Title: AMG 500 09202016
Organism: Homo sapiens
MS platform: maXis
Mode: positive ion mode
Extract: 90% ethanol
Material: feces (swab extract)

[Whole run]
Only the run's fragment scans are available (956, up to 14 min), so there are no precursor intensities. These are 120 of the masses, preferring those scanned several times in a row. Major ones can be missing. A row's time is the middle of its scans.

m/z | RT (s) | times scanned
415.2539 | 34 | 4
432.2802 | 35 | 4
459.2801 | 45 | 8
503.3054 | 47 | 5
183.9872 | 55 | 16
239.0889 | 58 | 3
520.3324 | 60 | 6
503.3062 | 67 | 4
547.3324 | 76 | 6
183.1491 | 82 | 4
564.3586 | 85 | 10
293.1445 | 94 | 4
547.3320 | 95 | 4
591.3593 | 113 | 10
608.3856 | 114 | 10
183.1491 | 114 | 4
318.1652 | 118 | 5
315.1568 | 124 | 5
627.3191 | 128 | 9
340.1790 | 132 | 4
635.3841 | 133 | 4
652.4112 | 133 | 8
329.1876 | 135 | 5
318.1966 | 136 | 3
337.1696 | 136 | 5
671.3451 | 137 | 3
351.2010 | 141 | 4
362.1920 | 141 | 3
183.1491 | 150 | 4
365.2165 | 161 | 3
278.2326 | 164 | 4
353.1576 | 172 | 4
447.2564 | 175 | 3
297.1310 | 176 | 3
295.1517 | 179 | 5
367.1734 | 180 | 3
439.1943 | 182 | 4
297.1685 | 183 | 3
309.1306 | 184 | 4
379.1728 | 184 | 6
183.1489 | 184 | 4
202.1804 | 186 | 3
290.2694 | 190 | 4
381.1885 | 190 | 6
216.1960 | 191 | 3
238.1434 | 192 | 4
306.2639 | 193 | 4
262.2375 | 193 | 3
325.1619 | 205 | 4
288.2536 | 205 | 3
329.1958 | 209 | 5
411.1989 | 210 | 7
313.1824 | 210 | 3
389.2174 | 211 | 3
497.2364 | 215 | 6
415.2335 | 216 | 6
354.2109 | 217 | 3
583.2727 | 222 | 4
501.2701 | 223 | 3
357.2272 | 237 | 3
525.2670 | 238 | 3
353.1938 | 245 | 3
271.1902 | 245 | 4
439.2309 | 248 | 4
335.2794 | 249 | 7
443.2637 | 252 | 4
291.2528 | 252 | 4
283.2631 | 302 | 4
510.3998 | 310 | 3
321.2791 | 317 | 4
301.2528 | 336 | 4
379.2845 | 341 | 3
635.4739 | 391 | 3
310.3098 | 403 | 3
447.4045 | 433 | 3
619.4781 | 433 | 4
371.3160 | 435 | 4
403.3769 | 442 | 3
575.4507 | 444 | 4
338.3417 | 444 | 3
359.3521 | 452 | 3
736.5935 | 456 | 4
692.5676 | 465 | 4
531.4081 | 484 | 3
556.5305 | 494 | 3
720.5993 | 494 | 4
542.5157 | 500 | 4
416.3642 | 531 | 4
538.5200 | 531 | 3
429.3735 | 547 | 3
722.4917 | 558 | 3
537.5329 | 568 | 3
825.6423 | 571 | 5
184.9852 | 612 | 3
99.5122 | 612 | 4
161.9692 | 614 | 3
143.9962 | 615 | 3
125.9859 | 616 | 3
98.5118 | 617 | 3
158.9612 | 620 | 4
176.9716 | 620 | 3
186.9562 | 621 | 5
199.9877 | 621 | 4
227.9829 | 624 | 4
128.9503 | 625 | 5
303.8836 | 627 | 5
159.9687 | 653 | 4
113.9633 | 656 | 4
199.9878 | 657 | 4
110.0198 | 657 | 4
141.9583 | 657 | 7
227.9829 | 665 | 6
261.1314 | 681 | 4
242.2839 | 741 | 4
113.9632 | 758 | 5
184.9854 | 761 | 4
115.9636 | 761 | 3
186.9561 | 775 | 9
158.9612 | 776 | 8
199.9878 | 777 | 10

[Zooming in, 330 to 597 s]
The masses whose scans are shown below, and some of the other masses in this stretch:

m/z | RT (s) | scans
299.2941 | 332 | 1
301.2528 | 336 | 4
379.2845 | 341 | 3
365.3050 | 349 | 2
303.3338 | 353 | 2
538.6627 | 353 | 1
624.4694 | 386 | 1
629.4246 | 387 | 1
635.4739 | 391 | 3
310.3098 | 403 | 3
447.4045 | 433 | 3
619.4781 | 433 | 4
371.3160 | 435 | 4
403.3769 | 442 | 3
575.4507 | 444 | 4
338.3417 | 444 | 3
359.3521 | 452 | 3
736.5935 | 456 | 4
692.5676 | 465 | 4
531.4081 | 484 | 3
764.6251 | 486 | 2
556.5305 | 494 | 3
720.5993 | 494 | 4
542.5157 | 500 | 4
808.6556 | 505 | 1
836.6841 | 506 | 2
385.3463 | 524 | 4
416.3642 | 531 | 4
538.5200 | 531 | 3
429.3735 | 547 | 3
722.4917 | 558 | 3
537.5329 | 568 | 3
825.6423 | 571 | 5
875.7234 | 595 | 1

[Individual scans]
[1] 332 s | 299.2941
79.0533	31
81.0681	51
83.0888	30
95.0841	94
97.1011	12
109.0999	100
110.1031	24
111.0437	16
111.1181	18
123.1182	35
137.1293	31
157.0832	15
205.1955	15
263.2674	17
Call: Ion formula C19H39O2+; adduct and structure open. This scan alone may not settle the call.

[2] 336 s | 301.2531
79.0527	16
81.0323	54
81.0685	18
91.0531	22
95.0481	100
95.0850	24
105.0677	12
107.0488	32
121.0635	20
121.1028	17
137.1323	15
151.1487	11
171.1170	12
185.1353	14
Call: Ion formula probably C21H33O+. Confidence 0.81.
Structure candidates for C21H32O [M+H]+, most likely first:
  2-[(1E,8Z,11Z)-heptadeca-1,8,11-trienyl]furan, CCCCCC=CCC=CCCCCCC=Cc1ccco1 0.14
  none of these 0.86
Peak formulas, by exact mass:
  171.1170: C13H15+
  151.1487: C11H19+
  137.1323: C10H17+
  121.0635: C8H9O+
  107.0488: C7H7O+
  95.0850: C7H11+
  95.0481: C6H7O+
  91.0531: C7H7+
  81.0323: C5H5O+

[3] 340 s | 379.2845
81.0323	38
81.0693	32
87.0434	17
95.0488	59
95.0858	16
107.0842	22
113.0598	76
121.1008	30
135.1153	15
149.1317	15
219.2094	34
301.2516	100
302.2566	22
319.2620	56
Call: [M+H]+ of C23H38O4; a weak lead is Persenone A, CCCCCC=CCC=CCCCCCC=CC(=O)CC(O)COC(C)=O or something close to it. Confidence 0.51.
Peak formulas, by exact mass:
  319.2620: C21H35O2+
  301.2516: C21H33O+
  219.2094: C16H27+
  149.1317: C11H17+
  121.1008: C9H13+
  113.0598: C6H9O2+
  95.0858: C7H11+
  95.0488: C6H7O+
  87.0434: C4H7O2+
  81.0693: C6H9+
  81.0323: C5H5O+

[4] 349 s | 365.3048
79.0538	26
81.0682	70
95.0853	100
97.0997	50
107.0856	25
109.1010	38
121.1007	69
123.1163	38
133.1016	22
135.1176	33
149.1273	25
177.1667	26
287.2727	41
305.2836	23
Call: Ion formula C23H41O3+; adduct and structure open. Confidence 1.00.
Peak formulas, by exact mass:
  305.2836: C21H37O+
  287.2727: C21H35+
  135.1176: C10H15+
  133.1016: C10H13+
  123.1163: C9H15+
  121.1007: C9H13+
  109.1010: C8H13+
  107.0856: C8H11+
  95.0853: C7H11+
  79.0538: C6H7+

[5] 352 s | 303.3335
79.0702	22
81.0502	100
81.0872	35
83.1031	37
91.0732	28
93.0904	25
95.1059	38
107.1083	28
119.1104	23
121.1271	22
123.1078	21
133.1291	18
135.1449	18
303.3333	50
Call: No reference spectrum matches. No confident formula.

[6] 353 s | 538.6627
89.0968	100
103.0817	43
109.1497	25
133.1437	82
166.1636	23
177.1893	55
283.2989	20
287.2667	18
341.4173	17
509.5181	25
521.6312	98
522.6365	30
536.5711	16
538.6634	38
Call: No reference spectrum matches. No confident formula. By mass alone: 133.1437 C5H17N4+, 89.0968 C5H13O+.

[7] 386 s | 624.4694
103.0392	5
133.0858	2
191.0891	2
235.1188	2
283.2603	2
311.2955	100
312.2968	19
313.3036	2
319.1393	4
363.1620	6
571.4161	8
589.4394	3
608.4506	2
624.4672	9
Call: Ion C32H66NO10+, likely [M+NH4]+ of C32H62O10; structure open. Confidence 0.96. Likely class: Carboxylic acids and derivatives.
Peak formulas, by exact mass:
  571.4161: C32H59O8+
  311.2955: C20H39O2+
  103.0392: C4H7O3+

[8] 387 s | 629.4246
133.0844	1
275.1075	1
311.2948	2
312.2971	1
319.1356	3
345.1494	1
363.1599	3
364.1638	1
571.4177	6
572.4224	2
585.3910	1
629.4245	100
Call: Elutes with scan 7, and together they fit one molecule, C32H62O10, as [M+NH4]+ there and [M+Na]+ here. [M+Na]+ of C32H62O10; a weak lead is CCCCCCCCCCCCCCCCCC(=O)OCCOCCOCCOCCOCCOCCOCC(=O)O or something close to it. Confidence 0.64.
Peak formulas, by exact mass:
  629.4245: precursor
  363.1599: C14H28NaO9+
  319.1356: C12H24NaO8+
  311.2948: C20H39O2+

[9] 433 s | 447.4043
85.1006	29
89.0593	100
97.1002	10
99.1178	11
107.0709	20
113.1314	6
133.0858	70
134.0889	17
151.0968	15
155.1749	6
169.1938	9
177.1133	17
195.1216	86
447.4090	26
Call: Ion C26H55O5+, likely [M+H]+ of C26H54O5; structure open. Confidence 0.94.
Structure candidates for C26H54O5 [M+H]+, most likely first:
  2-[2-[2-(2-octadecoxyethoxy)ethoxy]ethoxy]ethanol, CCCCCCCCCCCCCCCCCCOCCOCCOCCOCCO 0.49
  none of these 0.51
Peak formulas, by exact mass:
  447.4090: precursor
  195.1216: C8H19O5+
  169.1938: C12H25+
  151.0968: C6H15O4+
  113.1314: C8H17+
  107.0709: C4H11O3+
  97.1002: C7H13+
  85.1006: C6H13+

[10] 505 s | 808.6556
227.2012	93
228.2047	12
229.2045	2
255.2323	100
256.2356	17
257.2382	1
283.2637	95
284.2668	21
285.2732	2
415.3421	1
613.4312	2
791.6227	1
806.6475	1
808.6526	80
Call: Ion C44H90NO11+, likely [M+NH4]+ of C44H86O11; structure open. This scan alone may not settle the call. Confidence 0.80.
Structure candidates for C44H86O11 [M+NH4]+, most likely first:
  CCCCCCCCCCCCCCCC(=O)OCCOCCOCCOCCOCCOCCOCCOCCOC(=O)CCCCCCCCCCC 0.45
  CCCCCCCCCCCCCCCCCC(=O)OCCOCCOCCOCCOCCOCCOCCOCCOC(=O)CCCCCCCCC 0.03
  none of these 0.52
Peak formulas, by exact mass:
  808.6526: precursor
  283.2637: C18H35O2+
  255.2323: C16H31O2+
  227.2012: C14H27O2+

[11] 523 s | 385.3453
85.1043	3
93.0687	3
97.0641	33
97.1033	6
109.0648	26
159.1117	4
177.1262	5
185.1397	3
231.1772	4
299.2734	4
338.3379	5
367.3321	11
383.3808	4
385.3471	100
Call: Ion formula C27H45O+; adduct and structure open. Confidence 1.00. Likely class: Steroids and steroid derivatives.
Structure candidates for C27H44O [M+H]+, most likely first:
  CCC1C2CCC3=CC(=O)CCC3(C)C2CCC1(C)C(C)CCCC=C(C)C 0.08
  CCCCCCCCC1CCC2C3CCC4=CC(=O)CCC4(C)C3CCC12C 0.04
  none of these 0.88
Peak formulas, by exact mass:
  385.3471: precursor
  299.2734: C22H35+
  177.1262: C12H17O+
  109.0648: C7H9O+
  97.0641: C6H9O+
  93.0687: C7H9+

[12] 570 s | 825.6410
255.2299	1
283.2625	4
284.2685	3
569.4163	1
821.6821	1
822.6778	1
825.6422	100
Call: Ion formula probably C46H90NaO10+. Confidence 0.57.
Structure candidates for C46H90O10 [M+Na]+, most likely first:
  CCCCCCCCCCCCCCCC(=O)OCCOCCOCCOCCOCCOCCOCCOC(=O)CCCCCCCCCCCCCCC 0.54
  none of these 0.46
Peak formulas, by exact mass:
  825.6422: precursor
  283.2625: C18H35O2+
  255.2299: C16H31O2+

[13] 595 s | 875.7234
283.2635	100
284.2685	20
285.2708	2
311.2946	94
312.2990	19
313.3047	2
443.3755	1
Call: [M+H]+ of C50H98O11; a weak lead is CCCCCCCCCCCCCCCCCC(=O)OCCOCCOCCOCCOCCOCCOCCOCCOC(=O)CCCCCCCCCCCCCCC or something close to it. Confidence 0.51.
Structure candidates for C50H98O11 [M+H]+, most likely first:
  CCCCCCCCCCCCCCCCCC(=O)OCCOCCOCCOCCOCCOCCOCCOCCOC(=O)CCCCCCCCCCCCCCC 0.40
  none of these 0.60
Peak formulas, by exact mass:
  311.2946: C20H39O2+
  283.2635: C18H35O2+

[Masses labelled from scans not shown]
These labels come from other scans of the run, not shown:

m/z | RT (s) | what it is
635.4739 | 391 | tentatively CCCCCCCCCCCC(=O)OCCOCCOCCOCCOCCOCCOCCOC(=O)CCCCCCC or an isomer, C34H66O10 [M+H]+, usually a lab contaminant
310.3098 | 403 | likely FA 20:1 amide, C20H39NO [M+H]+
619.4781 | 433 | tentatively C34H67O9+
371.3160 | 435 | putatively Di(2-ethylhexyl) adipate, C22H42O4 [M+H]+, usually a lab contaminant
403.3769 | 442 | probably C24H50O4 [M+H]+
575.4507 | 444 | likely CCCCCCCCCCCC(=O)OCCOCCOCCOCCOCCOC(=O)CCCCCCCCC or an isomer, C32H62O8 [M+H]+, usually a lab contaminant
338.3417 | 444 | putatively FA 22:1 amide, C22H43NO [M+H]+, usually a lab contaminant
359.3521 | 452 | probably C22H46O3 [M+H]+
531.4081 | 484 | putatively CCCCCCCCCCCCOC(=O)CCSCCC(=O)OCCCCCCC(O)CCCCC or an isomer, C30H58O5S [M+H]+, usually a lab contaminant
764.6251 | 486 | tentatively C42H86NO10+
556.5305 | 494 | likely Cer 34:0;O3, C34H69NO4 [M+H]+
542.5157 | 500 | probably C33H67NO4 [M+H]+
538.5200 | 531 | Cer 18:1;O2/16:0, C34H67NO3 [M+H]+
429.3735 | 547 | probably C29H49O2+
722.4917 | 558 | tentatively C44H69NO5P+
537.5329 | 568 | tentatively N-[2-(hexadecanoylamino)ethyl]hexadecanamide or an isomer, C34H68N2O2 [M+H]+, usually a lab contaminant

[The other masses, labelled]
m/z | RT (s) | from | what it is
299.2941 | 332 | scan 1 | probably C19H39O2+
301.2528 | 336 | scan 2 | tentatively C21H33O+
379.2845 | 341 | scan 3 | tentatively Persenone A or an isomer, C23H38O4 [M+H]+
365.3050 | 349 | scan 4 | C23H41O3+
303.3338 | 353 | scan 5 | unknown
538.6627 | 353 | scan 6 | unknown
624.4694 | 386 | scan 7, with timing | probably [M+NH4]+ of the molecule that gives 629.4246 (C32H62O10), usually a lab contaminant
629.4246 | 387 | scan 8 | tentatively CCCCCCCCCCCCCCCCCC(=O)OCCOCCOCCOCCOCCOCCOCC(=O)O or an isomer, C32H62O10 [M+Na]+, usually a lab contaminant
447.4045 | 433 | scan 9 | probably C26H54O5 [M+H]+
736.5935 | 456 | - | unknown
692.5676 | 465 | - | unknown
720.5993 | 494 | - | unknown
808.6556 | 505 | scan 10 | probably C44H86O11 [M+NH4]+
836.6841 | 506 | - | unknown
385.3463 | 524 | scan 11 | C27H45O+
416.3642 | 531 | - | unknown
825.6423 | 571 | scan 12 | tentatively C46H90NaO10+
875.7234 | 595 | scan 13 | tentatively CCCCCCCCCCCCCCCCCC(=O)OCCOCCOCCOCCOCCOCCOCCOCCOC(=O)CCCCCCCCCCCCCCC or an isomer, C50H98O11 [M+H]+, usually a lab contaminant

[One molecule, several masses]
- At 387 s, 2 masses probably come from one molecule, tentatively CCCCCCCCCCCCCCCCCC(=O)OCCOCCOCCOCCOCCOCCOCC(=O)O or an isomer (C32H62O10), usually a lab contaminant: 629.4246 [M+Na]+ and 624.4694 [M+NH4]+.